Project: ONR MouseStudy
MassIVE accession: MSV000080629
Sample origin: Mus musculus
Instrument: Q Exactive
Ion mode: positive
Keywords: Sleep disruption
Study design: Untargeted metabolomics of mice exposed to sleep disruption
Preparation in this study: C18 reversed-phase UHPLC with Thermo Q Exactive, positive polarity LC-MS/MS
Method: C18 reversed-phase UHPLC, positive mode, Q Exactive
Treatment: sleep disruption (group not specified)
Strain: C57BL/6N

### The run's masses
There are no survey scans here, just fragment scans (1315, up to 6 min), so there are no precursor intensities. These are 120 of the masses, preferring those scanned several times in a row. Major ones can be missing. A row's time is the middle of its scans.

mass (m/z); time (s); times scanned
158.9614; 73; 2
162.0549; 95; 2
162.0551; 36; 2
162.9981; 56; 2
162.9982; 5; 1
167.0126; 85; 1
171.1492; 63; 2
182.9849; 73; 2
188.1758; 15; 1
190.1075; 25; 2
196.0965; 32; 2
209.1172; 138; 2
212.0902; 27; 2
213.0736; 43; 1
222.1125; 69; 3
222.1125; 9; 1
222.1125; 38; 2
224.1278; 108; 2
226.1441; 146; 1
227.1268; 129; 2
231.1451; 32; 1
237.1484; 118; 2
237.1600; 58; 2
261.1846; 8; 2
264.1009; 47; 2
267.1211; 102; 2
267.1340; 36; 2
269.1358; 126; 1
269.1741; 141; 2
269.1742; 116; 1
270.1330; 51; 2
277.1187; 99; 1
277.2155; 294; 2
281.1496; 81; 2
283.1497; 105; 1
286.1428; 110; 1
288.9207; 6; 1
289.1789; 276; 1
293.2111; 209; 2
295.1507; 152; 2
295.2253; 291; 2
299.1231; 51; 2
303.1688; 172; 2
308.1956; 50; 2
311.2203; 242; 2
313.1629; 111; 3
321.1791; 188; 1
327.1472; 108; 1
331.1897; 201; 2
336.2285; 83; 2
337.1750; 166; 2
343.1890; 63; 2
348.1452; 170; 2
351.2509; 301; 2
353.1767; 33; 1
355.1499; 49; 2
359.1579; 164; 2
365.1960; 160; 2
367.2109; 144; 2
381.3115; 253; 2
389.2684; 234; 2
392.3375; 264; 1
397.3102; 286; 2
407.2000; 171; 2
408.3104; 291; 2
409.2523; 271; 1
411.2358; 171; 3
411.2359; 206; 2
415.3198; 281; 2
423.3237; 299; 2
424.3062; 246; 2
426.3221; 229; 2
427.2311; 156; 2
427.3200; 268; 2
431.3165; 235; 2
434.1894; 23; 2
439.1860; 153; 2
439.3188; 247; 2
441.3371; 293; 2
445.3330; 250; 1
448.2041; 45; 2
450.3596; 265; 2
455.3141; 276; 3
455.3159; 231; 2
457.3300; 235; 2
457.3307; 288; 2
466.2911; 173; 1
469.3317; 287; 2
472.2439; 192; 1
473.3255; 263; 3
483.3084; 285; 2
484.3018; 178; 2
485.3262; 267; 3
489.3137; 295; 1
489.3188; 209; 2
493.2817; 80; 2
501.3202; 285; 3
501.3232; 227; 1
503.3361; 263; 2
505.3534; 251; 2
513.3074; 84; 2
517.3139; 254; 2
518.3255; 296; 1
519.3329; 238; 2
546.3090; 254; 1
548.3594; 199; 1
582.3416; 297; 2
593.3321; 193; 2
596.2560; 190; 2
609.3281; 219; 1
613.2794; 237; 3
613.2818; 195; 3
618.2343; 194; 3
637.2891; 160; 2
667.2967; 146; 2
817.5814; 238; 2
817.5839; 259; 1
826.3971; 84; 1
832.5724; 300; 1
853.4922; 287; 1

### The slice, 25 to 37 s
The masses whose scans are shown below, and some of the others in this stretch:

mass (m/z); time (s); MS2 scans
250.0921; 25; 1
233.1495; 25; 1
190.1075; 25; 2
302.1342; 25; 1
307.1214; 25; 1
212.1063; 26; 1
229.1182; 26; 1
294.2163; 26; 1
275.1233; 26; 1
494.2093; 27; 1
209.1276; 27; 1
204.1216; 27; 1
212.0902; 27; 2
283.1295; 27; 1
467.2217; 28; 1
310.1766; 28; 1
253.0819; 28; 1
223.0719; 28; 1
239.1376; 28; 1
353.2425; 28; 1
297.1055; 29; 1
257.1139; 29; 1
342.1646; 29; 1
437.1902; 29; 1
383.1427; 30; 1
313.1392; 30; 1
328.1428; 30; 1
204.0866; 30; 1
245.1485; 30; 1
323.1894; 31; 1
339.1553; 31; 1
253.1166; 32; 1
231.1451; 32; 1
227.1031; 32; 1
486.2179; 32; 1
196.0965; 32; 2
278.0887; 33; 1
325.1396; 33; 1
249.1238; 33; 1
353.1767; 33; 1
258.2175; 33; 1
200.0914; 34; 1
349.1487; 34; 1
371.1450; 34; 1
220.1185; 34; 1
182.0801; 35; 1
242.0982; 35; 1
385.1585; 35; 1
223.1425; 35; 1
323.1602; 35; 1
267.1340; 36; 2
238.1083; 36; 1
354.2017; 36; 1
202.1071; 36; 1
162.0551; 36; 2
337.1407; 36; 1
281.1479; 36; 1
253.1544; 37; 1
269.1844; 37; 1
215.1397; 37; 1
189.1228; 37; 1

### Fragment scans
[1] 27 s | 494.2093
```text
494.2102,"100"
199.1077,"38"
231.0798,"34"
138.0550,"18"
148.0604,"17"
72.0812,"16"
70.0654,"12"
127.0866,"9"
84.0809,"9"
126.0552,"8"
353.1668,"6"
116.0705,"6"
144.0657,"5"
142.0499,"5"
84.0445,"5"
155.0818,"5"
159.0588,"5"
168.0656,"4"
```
Low-mass fragments fit 144.0657 C6H10NO3+, 142.0499 C6H8NO3+, 126.0552 C6H8NO2+, 116.0705 C5H10NO2+, 84.0809 C5H10N+, 84.0445 C4H6NO+, 72.0812 C4H10N+, 70.0654 C4H8N+. Tentative formulas, best first: C27H32N3O4S+, score 0.12. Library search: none.

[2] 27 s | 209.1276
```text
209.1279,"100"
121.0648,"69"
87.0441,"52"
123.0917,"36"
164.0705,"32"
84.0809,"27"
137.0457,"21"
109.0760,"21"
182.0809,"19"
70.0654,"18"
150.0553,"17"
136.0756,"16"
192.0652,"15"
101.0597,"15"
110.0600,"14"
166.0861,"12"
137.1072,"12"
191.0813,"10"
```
Best ion formula, uncertain: C11H17N2O2+.
Assigned peaks: 70.0654 C4H8N+; 84.0809 C5H10N+; 87.0441 C4H7O2+; 101.0597 C5H9O2+; 109.0760 C6H9N2+; 110.0600 C6H8NO+ (loss of C5H9NO); 121.0648 C8H9O+ (loss of C3H8N2O); 123.0917 C7H11N2+ (loss of C4H6O2); 136.0756 C8H10NO+ (loss of C3H7NO); 137.1072 C8H13N2+ (loss of C3H4O2); 150.0553 C8H8NO2+ (loss of C3H9N); 164.0705 C9H10NO2+ (loss of C2H7N); 166.0861 C9H12NO2+ (loss of C2H5N); 209.1279 C11H17N2O2+ (precursor)

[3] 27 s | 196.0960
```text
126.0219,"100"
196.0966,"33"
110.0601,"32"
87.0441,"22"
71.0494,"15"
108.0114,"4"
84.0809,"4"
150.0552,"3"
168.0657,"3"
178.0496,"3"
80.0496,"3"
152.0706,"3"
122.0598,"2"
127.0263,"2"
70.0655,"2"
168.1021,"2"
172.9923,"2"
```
C10H14NO3+; most likely C10H13NO3 as [M+H]+. No structure assigned.

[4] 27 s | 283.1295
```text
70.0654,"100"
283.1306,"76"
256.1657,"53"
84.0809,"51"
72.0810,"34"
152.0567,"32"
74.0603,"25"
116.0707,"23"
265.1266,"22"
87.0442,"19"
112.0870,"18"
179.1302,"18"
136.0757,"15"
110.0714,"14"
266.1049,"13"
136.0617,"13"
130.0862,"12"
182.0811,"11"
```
[M+H]+ of C13H18N2O5; a weak lead is Thr-Tyr, CC(O)C(N)C(=O)NC(Cc1ccc(O)cc1)C(=O)O or something close to it. This scan alone may not settle the call.
Assigned peaks: 70.0654 C4H8N+; 72.0810 C4H10N+; 74.0603 C3H8NO+; 84.0809 C5H10N+; 87.0442 C4H7O2+; 116.0707 C5H10NO2+; 130.0862 C6H12NO2+; 136.0757 C8H10NO+; 179.1302 C11H17NO+•; 182.0811 C9H12NO3+; 283.1306 C13H19N2O5+ (precursor)

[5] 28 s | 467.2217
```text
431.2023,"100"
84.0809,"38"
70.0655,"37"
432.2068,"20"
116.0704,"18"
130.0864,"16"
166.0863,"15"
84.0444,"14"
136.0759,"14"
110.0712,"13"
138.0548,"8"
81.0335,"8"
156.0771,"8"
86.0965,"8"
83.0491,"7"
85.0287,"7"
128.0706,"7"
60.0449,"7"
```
Mass differences fit 2 H2O to 431.2023. Low-mass fragments fit 116.0704 C5H10NO2+, 86.0965 C5H12N+, 85.0287 C4H5O2+, 84.0809 C5H10N+, 84.0444 C4H6NO+, 70.0655 C4H8N+, 60.0449 C2H6NO+. No formula scored well. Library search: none.

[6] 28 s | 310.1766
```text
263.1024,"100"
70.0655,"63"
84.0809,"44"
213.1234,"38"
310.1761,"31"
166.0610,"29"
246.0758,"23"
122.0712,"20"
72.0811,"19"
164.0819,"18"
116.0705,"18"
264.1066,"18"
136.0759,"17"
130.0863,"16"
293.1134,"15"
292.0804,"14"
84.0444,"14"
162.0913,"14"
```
C15H24N3O4+; most likely C15H23N3O4 as [M+H]+. No structure assigned. This scan alone may not settle the call.
Chance of each structure for C15H23N3O4 [M+H]+: Pro-Pro-Pro, O=C(O)C1CCCN1C(=O)C1CCCN1C(=O)C1CCCN1 0.49; none of these 0.51
Assigned peaks: 70.0655 C4H8N+; 72.0811 C4H10N+; 84.0444 C4H6NO+; 84.0809 C5H10N+; 116.0705 C5H10NO2+; 122.0712 C6H8N3+; 130.0863 C6H12NO2+; 136.0759 C8H10NO+; 162.0913 C10H12NO+; 164.0819 C8H10N3O+; 166.0610 C7H8N3O2+; 213.1234 C10H17N2O3+ (loss of C5H7NO); 310.1761 C15H24N3O4+ (precursor)

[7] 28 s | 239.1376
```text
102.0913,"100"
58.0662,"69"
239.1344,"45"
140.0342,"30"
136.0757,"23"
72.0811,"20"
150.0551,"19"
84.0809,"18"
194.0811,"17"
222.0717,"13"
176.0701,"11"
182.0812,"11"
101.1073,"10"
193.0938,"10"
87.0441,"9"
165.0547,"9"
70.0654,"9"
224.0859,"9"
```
Best ion formula, uncertain: C12H19N2O3+. This scan alone may not settle the call.
Assigned peaks: 70.0654 C4H8N+; 72.0811 C4H10N+; 84.0809 C5H10N+; 87.0441 C4H7O2+; 101.1073 C5H13N2+; 102.0913 C5H12NO+; 136.0757 C8H10NO+; 140.0342 C6H6NO3+ (loss of C6H13N); 150.0551 C8H8NO2+ (loss of C4H11NO); 165.0547 C9H9O3+ (loss of C3H10N2); 176.0701 C10H10NO2+; 182.0812 C9H12NO3+ (loss of C3H7N); 194.0811 C10H12NO3+ (loss of C2H7N)

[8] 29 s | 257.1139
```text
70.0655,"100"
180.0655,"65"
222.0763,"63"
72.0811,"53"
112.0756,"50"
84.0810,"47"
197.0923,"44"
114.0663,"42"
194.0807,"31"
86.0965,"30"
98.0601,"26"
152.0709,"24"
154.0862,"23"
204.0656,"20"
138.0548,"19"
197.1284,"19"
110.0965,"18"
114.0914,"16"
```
Best ion formula, uncertain: C11H17N2O5+.
Chance of each structure for C11H16N2O5 [M+H]+: NC(=O)CCC(NCc1ccc(CO)o1)C(=O)O 0.10; none of these 0.90
Assigned peaks: 70.0655 C4H8N+; 72.0811 C4H10N+; 84.0810 C5H10N+; 86.0965 C5H12N+; 98.0601 C5H8NO+; 110.0965 C7H12N+; 112.0756 C6H10NO+; 114.0914 C6H12NO+; 138.0548 C7H8NO2+; 152.0709 C8H10NO2+; 154.0862 C8H12NO2+; 180.0655 C9H10NO3+ (loss of C2H7NO2); 194.0807 C10H12NO3+ (loss of CH5NO2); 197.0923 C9H13N2O3+ (loss of C2H4O2); 204.0656 C11H10NO3+ (loss of 2 H2O + NH3); 222.0763 C11H12NO4+ (loss of H2O + NH3)

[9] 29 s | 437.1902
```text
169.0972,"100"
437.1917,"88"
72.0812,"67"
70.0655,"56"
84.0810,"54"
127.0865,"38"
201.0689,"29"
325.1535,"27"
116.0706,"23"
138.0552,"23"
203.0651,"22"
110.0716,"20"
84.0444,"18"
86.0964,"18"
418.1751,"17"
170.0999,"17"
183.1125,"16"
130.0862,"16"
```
Low-mass fragments fit 116.0706 C5H10NO2+, 86.0964 C5H12N+, 84.0810 C5H10N+, 84.0444 C4H6NO+, 72.0812 C4H10N+, 70.0655 C4H8N+. Tentative formulas, best first: C21H29N2O8+, score 0.13. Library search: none.

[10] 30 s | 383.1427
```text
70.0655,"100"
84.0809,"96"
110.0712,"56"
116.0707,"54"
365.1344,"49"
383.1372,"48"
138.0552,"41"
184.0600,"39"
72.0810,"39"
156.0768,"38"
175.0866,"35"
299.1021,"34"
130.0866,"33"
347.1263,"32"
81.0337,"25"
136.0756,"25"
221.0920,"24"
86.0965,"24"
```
Mass differences fit C6H10O5 to 221.0920. Low-mass fragments fit 138.0552 C7H8NO2+, 130.0866 C6H12NO2+, 116.0707 C5H10NO2+, 86.0965 C5H12N+, 84.0809 C5H10N+, 72.0810 C4H10N+, 70.0655 C4H8N+. No formula scored well. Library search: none.

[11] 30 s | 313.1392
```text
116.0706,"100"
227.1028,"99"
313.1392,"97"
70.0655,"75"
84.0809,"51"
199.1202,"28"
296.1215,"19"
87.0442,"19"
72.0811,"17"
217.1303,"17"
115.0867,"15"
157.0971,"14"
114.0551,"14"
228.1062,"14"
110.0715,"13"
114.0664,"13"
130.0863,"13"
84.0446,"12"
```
Best ion formula, uncertain: C14H21N2O6+. The call may need more than this one scan.
Assigned peaks: 70.0655 C4H8N+; 72.0811 C4H10N+; 84.0446 C4H6NO+; 84.0809 C5H10N+; 87.0442 C4H7O2+; 114.0551 C5H8NO2+; 115.0867 C5H11N2O+; 116.0706 C5H10NO2+; 130.0863 C6H12NO2+; 157.0971 C7H13N2O2+; 227.1028 C10H15N2O4+ (loss of C4H6O2); 313.1392 C14H21N2O6+ (precursor)

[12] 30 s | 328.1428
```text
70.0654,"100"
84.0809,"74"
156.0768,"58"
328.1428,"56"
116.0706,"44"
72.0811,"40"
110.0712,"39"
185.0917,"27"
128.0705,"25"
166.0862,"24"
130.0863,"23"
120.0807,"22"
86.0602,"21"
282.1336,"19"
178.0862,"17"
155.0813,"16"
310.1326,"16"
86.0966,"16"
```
Mass differences fit H2O to 310.1326. Low-mass fragments fit 120.0807 C8H10N+, 116.0706 C5H10NO2+, 86.0966 C5H12N+, 86.0602 C4H8NO+, 84.0809 C5H10N+, 72.0811 C4H10N+, 70.0654 C4H8N+. No formula scored well. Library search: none.

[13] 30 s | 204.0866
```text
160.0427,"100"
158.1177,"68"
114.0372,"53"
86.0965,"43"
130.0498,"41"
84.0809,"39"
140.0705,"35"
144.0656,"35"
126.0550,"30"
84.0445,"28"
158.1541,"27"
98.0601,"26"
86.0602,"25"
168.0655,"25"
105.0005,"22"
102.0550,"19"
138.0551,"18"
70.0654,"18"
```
C8H14NO5+; most likely C8H13NO5 as [M+H]+. No structure assigned.
Assigned peaks: 70.0654 C4H8N+; 84.0445 C4H6NO+; 84.0809 C5H10N+; 86.0602 C4H8NO+; 86.0965 C5H12N+; 98.0601 C5H8NO+; 102.0550 C4H8NO2+; 126.0550 C6H8NO2+ (loss of C2H6O3); 130.0498 C5H8NO3+ (loss of C3H6O2); 138.0551 C7H8NO2+; 140.0705 C7H10NO2+ (loss of CH2O2 + H2O); 144.0656 C6H10NO3+ (loss of C2H4O2); 168.0655 C8H10NO3+ (loss of 2 H2O)

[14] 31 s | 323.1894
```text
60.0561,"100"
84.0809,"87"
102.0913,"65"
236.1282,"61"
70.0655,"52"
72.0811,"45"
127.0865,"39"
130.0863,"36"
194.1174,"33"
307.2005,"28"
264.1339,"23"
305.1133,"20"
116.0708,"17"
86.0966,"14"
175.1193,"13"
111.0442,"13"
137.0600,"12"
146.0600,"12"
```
Low-mass fragments fit 116.0708 C5H10NO2+, 86.0966 C5H12N+, 84.0809 C5H10N+, 72.0811 C4H10N+, 70.0655 C4H8N+. No formula scored well. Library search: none.

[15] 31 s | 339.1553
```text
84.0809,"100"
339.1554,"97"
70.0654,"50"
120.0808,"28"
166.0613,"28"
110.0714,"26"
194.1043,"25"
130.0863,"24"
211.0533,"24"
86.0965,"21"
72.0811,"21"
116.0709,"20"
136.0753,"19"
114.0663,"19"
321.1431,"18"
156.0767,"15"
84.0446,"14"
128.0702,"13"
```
Best ion formula, uncertain: C16H23N2O6+. Another ion of the same compound would help confirm this.
Assigned peaks: 70.0654 C4H8N+; 72.0811 C4H10N+; 84.0446 C4H6NO+; 84.0809 C5H10N+; 86.0965 C5H12N+; 116.0709 C5H10NO2+; 120.0808 C8H10N+; 128.0702 C6H10NO2+; 130.0863 C6H12NO2+; 136.0753 C8H10NO+; 194.1043 C10H14N2O2+•; 321.1431 C16H21N2O5+ (loss of H2O); 339.1554 C16H23N2O6+ (precursor)

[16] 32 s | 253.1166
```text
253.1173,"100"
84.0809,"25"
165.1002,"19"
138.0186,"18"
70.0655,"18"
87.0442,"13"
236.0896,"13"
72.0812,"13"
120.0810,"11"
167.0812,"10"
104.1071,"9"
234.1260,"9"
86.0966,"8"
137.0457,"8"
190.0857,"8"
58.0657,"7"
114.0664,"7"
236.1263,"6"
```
[M+Na]+ of C10H18N2O4; best candidate, uncertain: N,N'-Diacetyl-lysine, CC(=O)NCCCCC(NC(C)=O)C(=O)O.
Chance of each structure for C10H18N2O4 [M+Na]+: N,N'-Diacetyl-lysine, CC(=O)NCCCCC(NC(C)=O)C(=O)O 0.60; none of these 0.40
Assigned peaks: 58.0657 C3H8N+; 70.0655 C4H8N+; 72.0812 C4H10N+; 84.0809 C5H10N+; 86.0966 C5H12N+; 87.0442 C4H7O2+; 104.1071 C5H14NO+; 120.0810 C8H10N+; 138.0186 C6H4NO3+; 165.1002 C7H14N2NaO+ (loss of C3H4O3); 167.0812 C8H11N2O2+; 236.0896 C10H15NNaO4+ (loss of NH3); 253.1173 C10H18N2NaO4+ (precursor)

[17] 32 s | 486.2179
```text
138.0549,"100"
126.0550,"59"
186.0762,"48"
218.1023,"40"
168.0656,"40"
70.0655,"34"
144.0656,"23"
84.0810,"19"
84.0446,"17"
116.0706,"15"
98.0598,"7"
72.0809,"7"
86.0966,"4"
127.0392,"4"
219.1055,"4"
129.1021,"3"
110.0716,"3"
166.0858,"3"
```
Best ion formula, uncertain: C19H36NO13+.
Assigned peaks: 70.0655 C4H8N+; 72.0809 C4H10N+; 84.0446 C4H6NO+; 84.0810 C5H10N+; 98.0598 C5H8NO+; 116.0706 C5H10NO2+; 126.0550 C6H8NO2+; 138.0549 C7H8NO2+; 144.0656 C6H10NO3+; 168.0656 C8H10NO3+; 186.0762 C8H12NO4+; 218.1023 C9H16NO5+

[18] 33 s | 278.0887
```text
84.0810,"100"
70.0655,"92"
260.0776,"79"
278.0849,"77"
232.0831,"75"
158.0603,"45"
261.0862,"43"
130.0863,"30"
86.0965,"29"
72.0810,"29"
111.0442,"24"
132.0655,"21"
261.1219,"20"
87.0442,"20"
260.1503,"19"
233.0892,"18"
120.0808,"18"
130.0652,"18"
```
Mass differences fit H2O to 260.0776, CH2O2 to 232.0831. Low-mass fragments fit 132.0655 C5H10NO3+, 130.0652 C9H8N+, 120.0808 C8H10N+, 87.0442 C4H7O2+, 86.0965 C5H12N+, 84.0810 C5H10N+, 72.0810 C4H10N+, 70.0655 C4H8N+. No formula scored well. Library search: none.

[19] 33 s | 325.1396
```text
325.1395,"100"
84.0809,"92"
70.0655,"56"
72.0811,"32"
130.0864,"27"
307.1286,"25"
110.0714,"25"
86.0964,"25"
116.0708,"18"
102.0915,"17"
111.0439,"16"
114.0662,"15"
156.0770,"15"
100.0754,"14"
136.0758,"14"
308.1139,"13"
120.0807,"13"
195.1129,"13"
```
C15H21N2O6+; most likely C15H20N2O6 as [M+H]+. No structure assigned. This scan alone may not settle the call.
Assigned peaks: 70.0655 C4H8N+; 72.0811 C4H10N+; 84.0809 C5H10N+; 86.0964 C5H12N+; 100.0754 C5H10NO+; 102.0915 C5H12NO+; 111.0439 C6H7O2+; 116.0708 C5H10NO2+; 120.0807 C8H10N+; 130.0864 C6H12NO2+; 136.0758 C8H10NO+; 195.1129 C10H15N2O2+; 307.1286 C15H19N2O5+ (loss of H2O); 308.1139 C15H18NO6+ (loss of NH3); 325.1395 C15H21N2O6+ (precursor)

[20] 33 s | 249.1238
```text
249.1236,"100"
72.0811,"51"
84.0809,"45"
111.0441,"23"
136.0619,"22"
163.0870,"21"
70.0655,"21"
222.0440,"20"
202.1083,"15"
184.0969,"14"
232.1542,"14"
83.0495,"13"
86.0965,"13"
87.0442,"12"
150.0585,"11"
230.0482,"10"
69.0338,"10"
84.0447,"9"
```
Low-mass fragments fit 87.0442 C4H7O2+, 86.0965 C5H12N+, 84.0809 C5H10N+, 84.0447 C4H6NO+, 83.0495 C5H7O+, 72.0811 C4H10N+, 70.0655 C4H8N+, 69.0338 C4H5O+. No formula scored well. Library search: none.

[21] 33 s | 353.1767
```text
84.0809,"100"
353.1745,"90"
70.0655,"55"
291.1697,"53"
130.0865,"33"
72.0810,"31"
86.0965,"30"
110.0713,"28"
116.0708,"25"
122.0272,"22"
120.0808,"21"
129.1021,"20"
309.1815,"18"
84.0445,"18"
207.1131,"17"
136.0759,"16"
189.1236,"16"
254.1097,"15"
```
Low-mass fragments fit 130.0865 C6H12NO2+, 120.0808 C8H10N+, 116.0708 C5H10NO2+, 86.0965 C5H12N+, 84.0809 C5H10N+, 84.0445 C4H6NO+, 72.0810 C4H10N+, 70.0655 C4H8N+. No formula scored well. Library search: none.

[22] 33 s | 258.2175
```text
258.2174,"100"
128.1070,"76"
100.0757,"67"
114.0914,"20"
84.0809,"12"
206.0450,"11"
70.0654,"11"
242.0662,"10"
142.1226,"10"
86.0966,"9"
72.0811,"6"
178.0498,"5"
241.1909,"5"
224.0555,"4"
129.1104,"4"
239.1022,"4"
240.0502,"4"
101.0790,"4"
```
C13H28N3O2+; most likely C13H27N3O2 as [M+H]+. No structure assigned.
Chance of each structure for C13H27N3O2 [M+H]+: CCCC(=O)NCCCCNCCCNC(C)=O (in silico) 0.12; CCCC(=O)NCCCNCCCCNC(C)=O (in silico) 0.07; none of these 0.81
Assigned peaks: 70.0654 C4H8N+; 72.0811 C4H10N+; 84.0809 C5H10N+; 86.0966 C5H12N+; 100.0757 C5H10NO+; 114.0914 C6H12NO+; 128.1070 C7H14NO+; 142.1226 C8H16NO+; 241.1909 C13H25N2O2+ (loss of NH3); 258.2174 C13H28N3O2+ (precursor)

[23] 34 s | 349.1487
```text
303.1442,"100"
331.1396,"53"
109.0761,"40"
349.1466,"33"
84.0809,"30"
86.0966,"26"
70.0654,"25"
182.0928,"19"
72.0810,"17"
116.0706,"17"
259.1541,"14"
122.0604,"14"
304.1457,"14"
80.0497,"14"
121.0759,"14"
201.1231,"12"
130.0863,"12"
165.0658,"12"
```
Best ion formula, uncertain: C16H21N4O5+.
Assigned peaks: 70.0654 C4H8N+; 72.0810 C4H10N+; 80.0497 C5H6N+; 84.0809 C5H10N+; 86.0966 C5H12N+; 109.0761 C6H9N2+; 116.0706 C5H10NO2+; 121.0759 C7H9N2+; 122.0604 C7H8NO+; 130.0863 C6H12NO2+; 165.0658 C8H9N2O2+; 182.0928 C8H12N3O2+; 201.1231 C9H17N2O3+; 259.1541 C14H19N4O+ (loss of C2H2O4); 303.1442 C15H19N4O3+ (loss of CH2O2); 331.1396 C16H19N4O4+ (loss of H2O); 349.1466 C16H21N4O5+ (precursor)

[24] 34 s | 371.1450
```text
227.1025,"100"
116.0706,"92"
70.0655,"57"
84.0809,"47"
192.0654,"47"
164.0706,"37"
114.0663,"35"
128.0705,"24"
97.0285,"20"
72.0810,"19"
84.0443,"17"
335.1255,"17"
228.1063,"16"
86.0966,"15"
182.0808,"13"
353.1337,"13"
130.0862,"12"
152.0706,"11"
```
Best ion formula, uncertain: C16H23N2O8+.
Assigned peaks: 70.0655 C4H8N+; 72.0810 C4H10N+; 84.0443 C4H6NO+; 84.0809 C5H10N+; 86.0966 C5H12N+; 97.0285 C5H5O2+; 116.0706 C5H10NO2+; 128.0705 C6H10NO2+; 130.0862 C6H12NO2+; 152.0706 C8H10NO2+; 164.0706 C9H10NO2+; 182.0808 C9H12NO3+; 192.0654 C10H10NO3+; 227.1025 C10H15N2O4+; 335.1255 C16H19N2O6+ (loss of 2 H2O); 353.1337 C16H21N2O7+ (loss of H2O)

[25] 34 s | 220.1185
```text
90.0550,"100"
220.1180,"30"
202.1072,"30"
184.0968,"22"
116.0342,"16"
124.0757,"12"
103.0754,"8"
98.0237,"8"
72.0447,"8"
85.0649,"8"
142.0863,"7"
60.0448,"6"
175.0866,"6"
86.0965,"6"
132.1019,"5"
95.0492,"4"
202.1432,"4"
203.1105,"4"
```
Neutral formula C9H17NO5 ([M+H]+); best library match pantothenic acid, SMILES C(=O)(O)CCNC(=O)C(O)C(C)(C)CO.
Assigned peaks: 72.0447 C3H6NO+; 85.0649 C5H9O+; 86.0965 C5H12N+; 90.0550 C3H8NO2+; 95.0492 C6H7O+; 98.0237 C4H4NO2+; 103.0754 C5H11O2+ (*C(O)C(C)(C)CO); 116.0342 C4H6NO3+ (*C(=O)NCCC(=O)O); 124.0757 C7H10NO+; 142.0863 C7H12NO2+ (loss of C2H6O3); 184.0968 C9H14NO3+ (loss of 2 H2O); 202.1072 C9H16NO4+ (loss of H2O); 220.1180 C9H18NO5+ (precursor)

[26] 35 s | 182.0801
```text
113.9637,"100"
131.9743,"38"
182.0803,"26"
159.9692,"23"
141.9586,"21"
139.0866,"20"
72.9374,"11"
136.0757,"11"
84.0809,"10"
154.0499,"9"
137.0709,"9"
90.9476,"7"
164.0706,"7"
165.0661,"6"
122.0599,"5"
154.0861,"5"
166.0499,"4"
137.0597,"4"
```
Best ion formula, uncertain: C9H12NO3+. This scan alone may not settle the call. Much of the strong signal is not assigned to this ion.

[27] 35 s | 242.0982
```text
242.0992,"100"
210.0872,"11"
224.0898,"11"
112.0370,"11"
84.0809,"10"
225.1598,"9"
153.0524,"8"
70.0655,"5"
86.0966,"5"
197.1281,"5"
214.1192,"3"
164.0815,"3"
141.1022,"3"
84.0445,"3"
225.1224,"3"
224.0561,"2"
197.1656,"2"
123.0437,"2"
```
Best ion formula, uncertain: C9H17NNaO5+. This scan alone may not settle the call.
Assigned peaks: 70.0655 C4H8N+; 84.0445 C4H6NO+; 84.0809 C5H10N+; 86.0966 C5H12N+; 112.0370 C3H7NNaO2+; 123.0437 C7H7O2+; 153.0524 C6H10NaO3+ (loss of C3H7NO2); 224.0898 C9H15NNaO4+ (loss of H2O); 242.0992 C9H17NNaO5+ (precursor)

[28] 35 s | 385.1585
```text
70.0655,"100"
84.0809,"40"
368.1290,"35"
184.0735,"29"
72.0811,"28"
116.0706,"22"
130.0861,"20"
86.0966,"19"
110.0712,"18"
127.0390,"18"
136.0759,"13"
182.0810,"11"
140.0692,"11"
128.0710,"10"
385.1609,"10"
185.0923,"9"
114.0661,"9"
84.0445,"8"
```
Best ion formula, uncertain: C15H26N2NaO8+. Another ion of the same compound would help confirm this.
Assigned peaks: 70.0655 C4H8N+; 72.0811 C4H10N+; 84.0445 C4H6NO+; 84.0809 C5H10N+; 86.0966 C5H12N+; 116.0706 C5H10NO2+; 127.0390 C6H7O3+; 128.0710 C6H10NO2+; 130.0861 C6H12NO2+; 136.0759 C8H10NO+; 140.0692 C5H11NNaO2+; 182.0810 C9H12NO3+; 185.0923 C8H13N2O3+; 385.1609 C15H26N2NaO8+ (precursor)

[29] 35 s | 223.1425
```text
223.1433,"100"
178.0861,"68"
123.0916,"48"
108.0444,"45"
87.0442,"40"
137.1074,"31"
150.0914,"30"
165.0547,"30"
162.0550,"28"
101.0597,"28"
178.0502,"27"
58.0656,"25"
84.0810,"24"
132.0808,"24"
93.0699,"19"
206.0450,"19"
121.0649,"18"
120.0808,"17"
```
Best ion formula, uncertain: C12H19N2O2+.
Assigned peaks: 58.0656 C3H8N+; 84.0810 C5H10N+; 87.0442 C4H7O2+; 93.0699 C7H9+; 101.0597 C5H9O2+; 108.0444 C6H6NO+; 120.0808 C8H10N+; 121.0649 C8H9O+; 123.0916 C7H11N2+; 132.0808 C9H10N+ (loss of C3H9NO2); 137.1074 C8H13N2+ (loss of C4H6O2); 150.0914 C9H12NO+ (loss of C3H7NO); 178.0861 C10H12NO2+ (loss of C2H7N); 223.1433 C12H19N2O2+ (precursor)

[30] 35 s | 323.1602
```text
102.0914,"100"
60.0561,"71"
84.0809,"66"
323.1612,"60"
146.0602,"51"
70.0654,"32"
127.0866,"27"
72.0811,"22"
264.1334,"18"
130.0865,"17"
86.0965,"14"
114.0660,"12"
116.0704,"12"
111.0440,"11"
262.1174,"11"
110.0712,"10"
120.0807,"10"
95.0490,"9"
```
Low-mass fragments fit 130.0865 C6H12NO2+, 120.0807 C8H10N+, 116.0704 C5H10NO2+, 86.0965 C5H12N+, 84.0809 C5H10N+, 72.0811 C4H10N+, 70.0654 C4H8N+. Tentative formulas, best first: C16H23N2O5+, score 0.44. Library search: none.

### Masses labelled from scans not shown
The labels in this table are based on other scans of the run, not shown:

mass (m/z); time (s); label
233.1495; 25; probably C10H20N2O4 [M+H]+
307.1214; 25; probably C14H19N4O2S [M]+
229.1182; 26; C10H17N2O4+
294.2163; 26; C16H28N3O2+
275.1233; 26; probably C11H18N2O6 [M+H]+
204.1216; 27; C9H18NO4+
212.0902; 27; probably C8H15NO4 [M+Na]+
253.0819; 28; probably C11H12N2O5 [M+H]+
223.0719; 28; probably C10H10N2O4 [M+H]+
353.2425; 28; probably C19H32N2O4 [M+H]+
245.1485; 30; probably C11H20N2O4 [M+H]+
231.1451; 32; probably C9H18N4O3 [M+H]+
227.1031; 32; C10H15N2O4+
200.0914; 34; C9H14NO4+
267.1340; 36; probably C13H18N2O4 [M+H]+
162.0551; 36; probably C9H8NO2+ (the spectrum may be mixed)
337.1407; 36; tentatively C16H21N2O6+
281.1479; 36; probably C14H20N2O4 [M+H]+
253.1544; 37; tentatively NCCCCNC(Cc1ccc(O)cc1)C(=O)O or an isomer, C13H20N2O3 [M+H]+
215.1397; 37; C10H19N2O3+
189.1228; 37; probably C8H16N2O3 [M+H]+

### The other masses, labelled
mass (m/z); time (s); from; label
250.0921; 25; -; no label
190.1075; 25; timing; probably [M+H]+ of the molecule that gives 212.0902 (C8H15NO4)
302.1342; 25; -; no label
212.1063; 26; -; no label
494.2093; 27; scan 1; no label
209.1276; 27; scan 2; tentatively C11H17N2O2+
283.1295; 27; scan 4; tentatively Thr-Tyr or an isomer, C13H18N2O5 [M+H]+
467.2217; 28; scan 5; no label
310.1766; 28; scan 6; probably C15H23N3O4 [M+H]+
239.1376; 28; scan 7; tentatively C12H19N2O3+
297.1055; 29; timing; probably [M+Na]+ of the molecule that gives 275.1233 (C11H18N2O6)
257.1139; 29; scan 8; tentatively C11H17N2O5+
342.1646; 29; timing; probably [M+NH4]+ of the molecule that gives 325.1396 (C15H20N2O6)
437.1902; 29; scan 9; no label
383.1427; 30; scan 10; no label
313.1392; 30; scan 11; tentatively C14H21N2O6+
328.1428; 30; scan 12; no label
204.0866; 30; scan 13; probably C8H13NO5 [M+H]+
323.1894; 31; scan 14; no label
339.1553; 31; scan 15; tentatively C16H23N2O6+
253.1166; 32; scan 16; tentatively N,N'-Diacetyl-lysine, C10H18N2O4 [M+Na]+
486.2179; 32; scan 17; tentatively C19H36NO13+
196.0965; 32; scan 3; probably C10H13NO3 [M+H]+
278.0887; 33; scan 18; no label
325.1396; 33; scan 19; probably C15H20N2O6 [M+H]+
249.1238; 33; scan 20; no label
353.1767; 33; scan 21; no label
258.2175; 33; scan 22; probably C13H27N3O2 [M+H]+
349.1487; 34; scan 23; tentatively C16H21N4O5+
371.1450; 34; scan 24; tentatively C16H23N2O8+
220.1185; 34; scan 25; putatively pantothenic acid, C9H17NO5 [M+H]+
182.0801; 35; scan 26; tentatively C9H12NO3+ (the spectrum may be mixed)
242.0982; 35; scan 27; tentatively C9H17NNaO5+
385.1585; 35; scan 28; tentatively C15H26N2NaO8+
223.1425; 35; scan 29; tentatively C12H19N2O2+
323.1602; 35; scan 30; no label
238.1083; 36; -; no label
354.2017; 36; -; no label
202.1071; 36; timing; probably [M+H-H2O]+ of the molecule that gives 220.1185 (putatively pantothenic acid)
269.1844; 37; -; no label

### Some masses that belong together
- At 26 s, 2 masses probably come from one molecule, C11H18N2O6: 275.1233 [M+H]+ and 297.1055 [M+Na]+.
- At 27 s, 2 masses probably come from one molecule, C8H15NO4: 212.0902 [M+Na]+ and 190.1075 [M+H]+.
- At 33 s, 2 masses probably come from one molecule, C15H20N2O6: 325.1396 [M+H]+ and 342.1646 [M+NH4]+.
- At 34 s, 2 masses probably come from one molecule, putatively pantothenic acid (C9H17NO5): 220.1185 [M+H]+ and 202.1071 [M+H-H2O]+.